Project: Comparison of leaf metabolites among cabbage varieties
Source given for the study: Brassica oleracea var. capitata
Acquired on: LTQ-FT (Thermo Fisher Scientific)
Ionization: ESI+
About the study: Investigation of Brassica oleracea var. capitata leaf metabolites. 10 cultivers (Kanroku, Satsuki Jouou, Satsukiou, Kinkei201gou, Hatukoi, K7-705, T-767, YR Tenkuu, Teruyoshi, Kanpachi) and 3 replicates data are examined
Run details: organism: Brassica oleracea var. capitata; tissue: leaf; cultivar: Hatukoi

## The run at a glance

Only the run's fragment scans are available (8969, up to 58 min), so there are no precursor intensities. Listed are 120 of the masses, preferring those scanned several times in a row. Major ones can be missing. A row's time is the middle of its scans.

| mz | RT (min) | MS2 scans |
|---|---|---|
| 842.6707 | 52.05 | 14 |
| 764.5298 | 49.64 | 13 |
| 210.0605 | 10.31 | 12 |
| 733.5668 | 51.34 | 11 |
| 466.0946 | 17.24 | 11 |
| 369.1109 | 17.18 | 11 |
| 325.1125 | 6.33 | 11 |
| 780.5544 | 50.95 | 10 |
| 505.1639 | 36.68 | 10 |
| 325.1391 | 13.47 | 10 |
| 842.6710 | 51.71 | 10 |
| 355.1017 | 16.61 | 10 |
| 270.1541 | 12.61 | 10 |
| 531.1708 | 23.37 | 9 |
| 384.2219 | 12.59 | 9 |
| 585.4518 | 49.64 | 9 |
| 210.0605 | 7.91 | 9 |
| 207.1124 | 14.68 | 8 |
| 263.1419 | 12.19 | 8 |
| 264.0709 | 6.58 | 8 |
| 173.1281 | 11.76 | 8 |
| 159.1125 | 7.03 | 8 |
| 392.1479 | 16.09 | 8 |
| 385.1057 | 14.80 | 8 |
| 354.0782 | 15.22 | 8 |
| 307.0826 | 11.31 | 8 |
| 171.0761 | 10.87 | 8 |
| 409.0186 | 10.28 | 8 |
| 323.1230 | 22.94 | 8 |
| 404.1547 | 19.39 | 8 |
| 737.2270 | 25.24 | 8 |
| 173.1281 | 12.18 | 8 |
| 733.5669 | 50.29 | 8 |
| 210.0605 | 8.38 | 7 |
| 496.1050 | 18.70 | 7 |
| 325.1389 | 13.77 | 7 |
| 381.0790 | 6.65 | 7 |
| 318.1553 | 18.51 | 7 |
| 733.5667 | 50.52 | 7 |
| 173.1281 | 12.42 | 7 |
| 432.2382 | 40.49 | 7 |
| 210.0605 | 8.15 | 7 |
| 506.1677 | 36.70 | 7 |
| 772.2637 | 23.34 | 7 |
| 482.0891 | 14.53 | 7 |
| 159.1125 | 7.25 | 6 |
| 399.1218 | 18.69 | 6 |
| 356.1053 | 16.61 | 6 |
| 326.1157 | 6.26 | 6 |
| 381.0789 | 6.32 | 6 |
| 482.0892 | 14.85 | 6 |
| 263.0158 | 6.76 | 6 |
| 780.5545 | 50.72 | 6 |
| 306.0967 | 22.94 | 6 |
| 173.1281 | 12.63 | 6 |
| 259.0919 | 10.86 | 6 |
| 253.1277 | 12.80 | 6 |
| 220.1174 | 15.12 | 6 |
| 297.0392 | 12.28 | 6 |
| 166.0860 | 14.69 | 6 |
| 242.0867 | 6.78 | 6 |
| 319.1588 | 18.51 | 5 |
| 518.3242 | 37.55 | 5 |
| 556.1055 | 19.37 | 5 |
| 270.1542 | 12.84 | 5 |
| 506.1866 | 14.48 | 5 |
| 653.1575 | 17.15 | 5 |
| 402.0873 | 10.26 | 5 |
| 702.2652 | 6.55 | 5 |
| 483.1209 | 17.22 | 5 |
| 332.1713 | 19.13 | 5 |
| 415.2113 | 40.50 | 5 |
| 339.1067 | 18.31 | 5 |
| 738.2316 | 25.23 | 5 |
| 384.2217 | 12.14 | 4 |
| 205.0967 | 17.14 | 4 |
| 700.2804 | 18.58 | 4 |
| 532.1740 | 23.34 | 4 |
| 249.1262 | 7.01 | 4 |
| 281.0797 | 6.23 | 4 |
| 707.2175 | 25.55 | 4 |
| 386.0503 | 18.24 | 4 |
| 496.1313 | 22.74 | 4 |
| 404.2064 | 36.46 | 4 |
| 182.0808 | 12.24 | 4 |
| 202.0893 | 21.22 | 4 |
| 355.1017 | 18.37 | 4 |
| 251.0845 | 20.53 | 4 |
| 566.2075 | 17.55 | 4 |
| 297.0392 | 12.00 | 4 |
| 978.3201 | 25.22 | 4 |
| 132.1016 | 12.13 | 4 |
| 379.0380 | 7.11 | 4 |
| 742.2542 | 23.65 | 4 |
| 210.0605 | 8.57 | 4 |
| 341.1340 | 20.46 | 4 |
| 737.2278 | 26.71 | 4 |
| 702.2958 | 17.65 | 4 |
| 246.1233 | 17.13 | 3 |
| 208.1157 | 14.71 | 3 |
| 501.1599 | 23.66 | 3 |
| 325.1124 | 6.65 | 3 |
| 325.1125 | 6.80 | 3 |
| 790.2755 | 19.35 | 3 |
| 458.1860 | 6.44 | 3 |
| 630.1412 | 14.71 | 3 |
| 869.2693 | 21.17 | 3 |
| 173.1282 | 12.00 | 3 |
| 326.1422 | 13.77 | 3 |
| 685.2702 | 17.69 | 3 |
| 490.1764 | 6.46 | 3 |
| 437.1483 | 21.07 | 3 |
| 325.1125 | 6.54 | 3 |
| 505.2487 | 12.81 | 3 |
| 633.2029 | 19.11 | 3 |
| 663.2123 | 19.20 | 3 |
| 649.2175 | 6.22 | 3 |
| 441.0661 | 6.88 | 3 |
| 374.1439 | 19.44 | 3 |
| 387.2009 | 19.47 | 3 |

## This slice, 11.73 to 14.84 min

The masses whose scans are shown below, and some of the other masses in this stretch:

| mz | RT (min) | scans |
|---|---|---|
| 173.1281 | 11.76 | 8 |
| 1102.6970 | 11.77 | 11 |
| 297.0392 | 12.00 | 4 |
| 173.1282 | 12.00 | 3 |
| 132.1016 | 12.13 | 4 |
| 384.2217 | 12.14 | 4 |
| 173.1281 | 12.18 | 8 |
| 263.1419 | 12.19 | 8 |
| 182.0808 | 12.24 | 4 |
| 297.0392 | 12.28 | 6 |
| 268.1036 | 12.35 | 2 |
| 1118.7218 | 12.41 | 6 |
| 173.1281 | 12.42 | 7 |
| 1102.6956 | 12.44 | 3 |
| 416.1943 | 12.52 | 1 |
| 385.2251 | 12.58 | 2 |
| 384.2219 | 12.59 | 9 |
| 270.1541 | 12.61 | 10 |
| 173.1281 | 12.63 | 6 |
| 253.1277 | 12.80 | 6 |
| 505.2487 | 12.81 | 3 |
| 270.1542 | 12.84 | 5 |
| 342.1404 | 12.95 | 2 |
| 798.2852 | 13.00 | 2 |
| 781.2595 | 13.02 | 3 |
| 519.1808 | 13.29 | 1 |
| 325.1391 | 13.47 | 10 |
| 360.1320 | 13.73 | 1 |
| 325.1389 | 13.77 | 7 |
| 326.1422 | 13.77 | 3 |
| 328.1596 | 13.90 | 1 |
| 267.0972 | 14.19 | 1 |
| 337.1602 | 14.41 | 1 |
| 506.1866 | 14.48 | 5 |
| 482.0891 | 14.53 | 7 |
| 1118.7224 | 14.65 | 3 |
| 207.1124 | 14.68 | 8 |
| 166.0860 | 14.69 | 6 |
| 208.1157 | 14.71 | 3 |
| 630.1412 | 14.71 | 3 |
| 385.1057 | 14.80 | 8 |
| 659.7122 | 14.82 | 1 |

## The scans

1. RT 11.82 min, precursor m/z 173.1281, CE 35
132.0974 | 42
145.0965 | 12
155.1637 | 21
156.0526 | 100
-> Best ion formula, uncertain: C8H17N2O2+. A better scan would help confirm this. Some main peaks are unassigned, so the spectrum may be mixed.

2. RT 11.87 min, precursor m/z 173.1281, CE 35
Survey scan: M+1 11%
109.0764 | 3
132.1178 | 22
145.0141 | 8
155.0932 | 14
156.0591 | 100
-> Best ion formula, uncertain: C8H17N2O2+. A better scan would help confirm this. Some main peaks are unassigned, so the spectrum may be mixed.

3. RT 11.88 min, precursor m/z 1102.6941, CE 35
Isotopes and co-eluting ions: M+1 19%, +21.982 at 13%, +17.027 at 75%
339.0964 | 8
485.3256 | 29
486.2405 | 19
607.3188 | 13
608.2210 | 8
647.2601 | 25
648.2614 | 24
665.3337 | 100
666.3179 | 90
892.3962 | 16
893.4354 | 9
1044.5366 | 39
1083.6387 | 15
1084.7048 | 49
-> [M+H]+ of C60H92N8O11; a weak lead is Aureobasidin A, CCC(C)C1NC(=O)C2CCCN2C(=O)C(Cc2ccccc2)N(C)C(=O)C(Cc2ccccc2)NC(=O)C(C(C)C)N(C)C(=O)C(C(C)CC)OC(=O)C(C(C)(C)O)N(C)C(=O)C(CC(C)C)NC(=O)C(C(C)C)N(C)C1=O or something close to it. What was isolated is the M+1 isotope of that ion. (p = 0.52)

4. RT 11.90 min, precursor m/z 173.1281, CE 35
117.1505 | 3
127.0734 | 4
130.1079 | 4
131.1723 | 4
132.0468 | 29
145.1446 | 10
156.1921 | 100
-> Best ion formula, uncertain: C8H17N2O2+. A better scan would help confirm this. Some main peaks are unassigned, so the spectrum may be mixed.

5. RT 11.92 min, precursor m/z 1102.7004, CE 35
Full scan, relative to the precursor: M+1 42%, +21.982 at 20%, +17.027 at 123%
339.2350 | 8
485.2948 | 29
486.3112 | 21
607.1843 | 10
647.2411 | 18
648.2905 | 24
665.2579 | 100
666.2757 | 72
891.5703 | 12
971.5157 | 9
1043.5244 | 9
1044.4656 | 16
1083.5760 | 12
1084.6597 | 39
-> [M+H]+ of C60H92N8O11; a weak lead is Aureobasidin A, CCC(C)C1NC(=O)C2CCCN2C(=O)C(Cc2ccccc2)N(C)C(=O)C(Cc2ccccc2)NC(=O)C(C(C)C)N(C)C(=O)C(C(C)CC)OC(=O)C(C(C)(C)O)N(C)C(=O)C(CC(C)C)NC(=O)C(C(C)C)N(C)C1=O or something close to it. What was isolated is the M+1 isotope of that ion. (p = 0.52)

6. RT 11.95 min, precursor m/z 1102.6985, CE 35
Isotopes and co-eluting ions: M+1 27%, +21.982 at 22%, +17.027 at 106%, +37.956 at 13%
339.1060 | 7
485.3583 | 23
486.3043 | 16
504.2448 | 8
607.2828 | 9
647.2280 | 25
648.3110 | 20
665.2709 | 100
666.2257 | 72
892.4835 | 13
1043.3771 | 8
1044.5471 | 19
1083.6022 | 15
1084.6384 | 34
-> [M+H]+ of C60H92N8O11; a weak lead is Aureobasidin A, CCC(C)C1NC(=O)C2CCCN2C(=O)C(Cc2ccccc2)N(C)C(=O)C(Cc2ccccc2)NC(=O)C(C(C)C)N(C)C(=O)C(C(C)CC)OC(=O)C(C(C)(C)O)N(C)C(=O)C(CC(C)C)NC(=O)C(C(C)C)N(C)C1=O or something close to it. What was isolated is the M+1 isotope of that ion. (p = 0.52)

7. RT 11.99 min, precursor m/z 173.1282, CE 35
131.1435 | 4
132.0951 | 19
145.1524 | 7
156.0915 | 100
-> Ion formula C8H17N2O2+; adduct and structure open. A better scan would help confirm this. Some main peaks are unassigned, so the spectrum may be mixed.

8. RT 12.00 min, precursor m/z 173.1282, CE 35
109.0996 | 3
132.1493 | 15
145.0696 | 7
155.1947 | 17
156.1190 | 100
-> Ion formula C8H17N2O2+; adduct and structure open. A better scan would help confirm this. Some main peaks are unassigned, so the spectrum may be mixed.

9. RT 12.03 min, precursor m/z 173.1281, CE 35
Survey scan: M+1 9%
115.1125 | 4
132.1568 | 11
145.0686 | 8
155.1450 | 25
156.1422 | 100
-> Ion formula C8H17N2O2+; adduct and structure open. A better scan would help confirm this. Some main peaks are unassigned, so the spectrum may be mixed.

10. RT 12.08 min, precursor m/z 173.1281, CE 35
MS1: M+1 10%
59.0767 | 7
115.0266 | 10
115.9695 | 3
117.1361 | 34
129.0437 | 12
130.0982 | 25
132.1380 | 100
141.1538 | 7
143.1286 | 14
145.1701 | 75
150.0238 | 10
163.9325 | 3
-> Ion formula C8H17N2O2+; adduct and structure open. A better scan would help confirm this. Some main peaks are unassigned, so the spectrum may be mixed.

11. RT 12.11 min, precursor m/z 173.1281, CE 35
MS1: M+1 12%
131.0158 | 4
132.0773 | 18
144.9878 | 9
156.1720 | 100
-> Ion formula C8H17N2O2+; adduct and structure open. A better scan would help confirm this. Some main peaks are unassigned, so the spectrum may be mixed.

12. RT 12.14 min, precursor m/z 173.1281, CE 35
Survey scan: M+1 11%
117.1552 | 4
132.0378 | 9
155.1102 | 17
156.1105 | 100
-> Best ion formula, uncertain: C8H17N2O2+. A better scan would help confirm this. Some main peaks are unassigned, so the spectrum may be mixed.

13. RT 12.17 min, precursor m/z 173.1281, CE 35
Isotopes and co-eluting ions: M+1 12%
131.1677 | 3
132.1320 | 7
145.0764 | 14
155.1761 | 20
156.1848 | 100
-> Best ion formula, uncertain: C8H17N2O2+. A better scan would help confirm this. Some main peaks are unassigned, so the spectrum may be mixed.

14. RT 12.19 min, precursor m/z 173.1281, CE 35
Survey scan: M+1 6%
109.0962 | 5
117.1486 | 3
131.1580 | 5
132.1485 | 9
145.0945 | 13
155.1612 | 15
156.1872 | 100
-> Ion formula C8H17N2O2+; adduct and structure open. A better scan would help confirm this. Some main peaks are unassigned, so the spectrum may be mixed.

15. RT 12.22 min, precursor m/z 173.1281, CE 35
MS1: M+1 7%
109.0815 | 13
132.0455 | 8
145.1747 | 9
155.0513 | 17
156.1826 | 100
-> Best ion formula, uncertain: C8H17N2O2+. A better scan would help confirm this. Some main peaks are unassigned, so the spectrum may be mixed.

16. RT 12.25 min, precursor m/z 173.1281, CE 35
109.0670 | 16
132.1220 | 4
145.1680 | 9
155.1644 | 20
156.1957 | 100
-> Best ion formula, uncertain: C8H17N2O2+. A better scan would help confirm this. Some main peaks are unassigned, so the spectrum may be mixed.

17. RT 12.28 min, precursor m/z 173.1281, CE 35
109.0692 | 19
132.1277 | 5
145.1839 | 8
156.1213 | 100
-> Best ion formula, uncertain: C8H17N2O2+. A better scan would help confirm this. Some main peaks are unassigned, so the spectrum may be mixed.

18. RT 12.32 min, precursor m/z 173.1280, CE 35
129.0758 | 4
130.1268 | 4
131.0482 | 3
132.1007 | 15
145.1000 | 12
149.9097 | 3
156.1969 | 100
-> Best ion formula, uncertain: C8H17N2O2+. A better scan would help confirm this. Some main peaks are unassigned, so the spectrum may be mixed.

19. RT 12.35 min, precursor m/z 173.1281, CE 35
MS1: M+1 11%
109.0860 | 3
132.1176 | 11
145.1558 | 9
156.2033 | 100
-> Best ion formula, uncertain: C8H17N2O2+. A better scan would help confirm this. Some main peaks are unassigned, so the spectrum may be mixed.

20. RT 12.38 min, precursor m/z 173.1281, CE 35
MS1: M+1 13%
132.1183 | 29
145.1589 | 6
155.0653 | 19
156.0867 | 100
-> Best ion formula, uncertain: C8H17N2O2+. A better scan would help confirm this. Some main peaks are unassigned, so the spectrum may be mixed.

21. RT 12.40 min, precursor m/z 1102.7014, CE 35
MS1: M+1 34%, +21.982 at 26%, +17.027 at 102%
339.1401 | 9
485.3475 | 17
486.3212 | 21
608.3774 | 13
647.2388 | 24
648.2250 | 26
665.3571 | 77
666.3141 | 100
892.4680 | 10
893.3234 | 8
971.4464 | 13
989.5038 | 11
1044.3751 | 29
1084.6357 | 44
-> [M+H]+ of C60H92N8O11; a weak lead is Aureobasidin A, CCC(C)C1NC(=O)C2CCCN2C(=O)C(Cc2ccccc2)N(C)C(=O)C(Cc2ccccc2)NC(=O)C(C(C)C)N(C)C(=O)C(C(C)CC)OC(=O)C(C(C)(C)O)N(C)C(=O)C(CC(C)C)NC(=O)C(C(C)C)N(C)C1=O or something close to it. What was isolated is the M+1 isotope of that ion. (p = 0.52)

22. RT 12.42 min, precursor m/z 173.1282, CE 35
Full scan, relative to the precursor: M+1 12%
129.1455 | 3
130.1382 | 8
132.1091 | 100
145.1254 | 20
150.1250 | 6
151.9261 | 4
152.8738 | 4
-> Ion formula C8H17N2O2+; adduct and structure open. A better scan would help confirm this. Some main peaks are unassigned, so the spectrum may be mixed.

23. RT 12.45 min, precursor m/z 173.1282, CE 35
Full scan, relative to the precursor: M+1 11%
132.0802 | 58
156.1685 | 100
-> Ion formula C8H17N2O2+; adduct and structure open. A better scan would help confirm this. Some main peaks are unassigned, so the spectrum may be mixed.

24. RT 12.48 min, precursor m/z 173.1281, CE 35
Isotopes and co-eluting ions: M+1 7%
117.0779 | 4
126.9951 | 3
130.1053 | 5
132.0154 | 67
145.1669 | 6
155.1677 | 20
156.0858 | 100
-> Ion formula C8H17N2O2+; adduct and structure open. A better scan would help confirm this. Some main peaks are unassigned, so the spectrum may be mixed.

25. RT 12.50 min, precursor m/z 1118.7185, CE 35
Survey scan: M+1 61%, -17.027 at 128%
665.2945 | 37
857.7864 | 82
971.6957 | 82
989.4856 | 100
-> Best ion formula, uncertain: C60H96N9O11+. This ion alone may not settle the call. Some main peaks are unassigned, so the spectrum may be mixed.

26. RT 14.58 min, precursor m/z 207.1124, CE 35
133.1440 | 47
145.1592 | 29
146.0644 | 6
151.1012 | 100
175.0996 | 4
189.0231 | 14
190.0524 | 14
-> Best ion formula, uncertain: C11H15N2O2+. This ion alone may not settle the call. Some main peaks are unassigned, so the spectrum may be mixed.

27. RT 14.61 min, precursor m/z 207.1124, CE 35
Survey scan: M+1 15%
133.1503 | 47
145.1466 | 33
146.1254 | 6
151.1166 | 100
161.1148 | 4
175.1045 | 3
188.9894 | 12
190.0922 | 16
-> Best ion formula, uncertain: C11H15N2O2+. This ion alone may not settle the call. Some main peaks are unassigned, so the spectrum may be mixed.

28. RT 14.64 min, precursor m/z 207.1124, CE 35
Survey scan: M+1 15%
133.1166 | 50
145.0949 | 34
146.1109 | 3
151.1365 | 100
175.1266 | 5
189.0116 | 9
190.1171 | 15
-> Best ion formula, uncertain: C11H15N2O2+. This ion alone may not settle the call. Some main peaks are unassigned, so the spectrum may be mixed.

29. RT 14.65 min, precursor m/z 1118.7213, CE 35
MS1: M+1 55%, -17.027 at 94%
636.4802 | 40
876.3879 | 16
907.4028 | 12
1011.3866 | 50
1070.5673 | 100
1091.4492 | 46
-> Best ion formula, uncertain: C60H96N9O11+. This ion alone may not settle the call. Some main peaks are unassigned, so the spectrum may be mixed.

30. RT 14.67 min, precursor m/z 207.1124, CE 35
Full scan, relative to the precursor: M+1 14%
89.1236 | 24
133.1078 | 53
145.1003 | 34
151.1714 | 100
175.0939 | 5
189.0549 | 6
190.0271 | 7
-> Best ion formula, uncertain: C11H15N2O2+. This ion alone may not settle the call. Some main peaks are unassigned, so the spectrum may be mixed.

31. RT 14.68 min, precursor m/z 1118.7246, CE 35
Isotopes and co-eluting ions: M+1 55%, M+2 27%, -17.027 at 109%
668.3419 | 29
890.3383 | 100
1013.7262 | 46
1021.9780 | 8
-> Best ion formula, uncertain: C60H96N9O11+. This ion alone may not settle the call. Some main peaks are unassigned, so the spectrum may be mixed.

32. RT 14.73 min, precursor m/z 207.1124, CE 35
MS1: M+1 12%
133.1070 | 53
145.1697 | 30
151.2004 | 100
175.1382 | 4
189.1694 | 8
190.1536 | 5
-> Best ion formula, uncertain: C11H15N2O2+. This ion alone may not settle the call. Some main peaks are unassigned, so the spectrum may be mixed.

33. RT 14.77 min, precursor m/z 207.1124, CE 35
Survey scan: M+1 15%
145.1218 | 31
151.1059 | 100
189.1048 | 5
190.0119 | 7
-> Best ion formula, uncertain: C11H15N2O2+. This ion alone may not settle the call. Some main peaks are unassigned, so the spectrum may be mixed.

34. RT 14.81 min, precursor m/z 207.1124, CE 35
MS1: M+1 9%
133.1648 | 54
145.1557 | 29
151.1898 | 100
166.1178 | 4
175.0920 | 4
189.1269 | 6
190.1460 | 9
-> Best ion formula, uncertain: C11H15N2O2+. This ion alone may not settle the call. Some main peaks are unassigned, so the spectrum may be mixed.

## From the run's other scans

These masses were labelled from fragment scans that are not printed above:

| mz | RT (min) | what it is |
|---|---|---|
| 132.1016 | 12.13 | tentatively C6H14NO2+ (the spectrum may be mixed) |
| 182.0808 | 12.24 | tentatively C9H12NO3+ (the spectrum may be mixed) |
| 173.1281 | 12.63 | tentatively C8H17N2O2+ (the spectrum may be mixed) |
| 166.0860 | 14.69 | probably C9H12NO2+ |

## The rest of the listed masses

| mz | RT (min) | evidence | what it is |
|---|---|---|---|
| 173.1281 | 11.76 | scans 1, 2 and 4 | tentatively C8H17N2O2+ (the spectrum may be mixed) |
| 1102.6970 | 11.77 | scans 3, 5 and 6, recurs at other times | perhaps an isotope peak of C60H93N8O11+ (perhaps background, or a peak's tail) |
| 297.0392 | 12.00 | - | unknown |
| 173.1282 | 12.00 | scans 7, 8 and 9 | probably C8H17N2O2+ (the spectrum may be mixed) |
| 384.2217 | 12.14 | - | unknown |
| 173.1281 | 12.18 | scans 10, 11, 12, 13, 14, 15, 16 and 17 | probably C8H17N2O2+ (the spectrum may be mixed) |
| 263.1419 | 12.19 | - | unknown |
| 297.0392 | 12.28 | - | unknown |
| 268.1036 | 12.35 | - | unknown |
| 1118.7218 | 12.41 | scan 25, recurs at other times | tentatively C60H96N9O11+ (the spectrum may be mixed) (perhaps background, or a peak's tail) |
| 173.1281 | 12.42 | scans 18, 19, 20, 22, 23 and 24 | tentatively C8H17N2O2+ (the spectrum may be mixed) |
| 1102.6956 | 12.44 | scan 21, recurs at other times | perhaps an isotope peak of C60H93N8O11+ (perhaps background, or a peak's tail) |
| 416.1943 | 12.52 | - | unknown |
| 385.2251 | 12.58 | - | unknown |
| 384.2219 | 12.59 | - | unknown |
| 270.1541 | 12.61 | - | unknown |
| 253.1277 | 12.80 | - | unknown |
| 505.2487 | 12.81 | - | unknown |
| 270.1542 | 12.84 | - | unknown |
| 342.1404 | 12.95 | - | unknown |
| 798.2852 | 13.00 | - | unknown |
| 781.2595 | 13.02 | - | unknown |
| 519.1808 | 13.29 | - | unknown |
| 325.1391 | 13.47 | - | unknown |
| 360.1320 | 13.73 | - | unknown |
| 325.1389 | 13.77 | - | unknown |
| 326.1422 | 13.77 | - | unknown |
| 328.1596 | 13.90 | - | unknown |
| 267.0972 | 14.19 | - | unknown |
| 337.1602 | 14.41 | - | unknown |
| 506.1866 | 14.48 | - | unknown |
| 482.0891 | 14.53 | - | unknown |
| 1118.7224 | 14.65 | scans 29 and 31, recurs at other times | tentatively C60H96N9O11+ (the spectrum may be mixed) (perhaps background, or a peak's tail) |
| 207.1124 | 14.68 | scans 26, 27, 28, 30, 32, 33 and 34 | tentatively C11H15N2O2+ (the spectrum may be mixed) |
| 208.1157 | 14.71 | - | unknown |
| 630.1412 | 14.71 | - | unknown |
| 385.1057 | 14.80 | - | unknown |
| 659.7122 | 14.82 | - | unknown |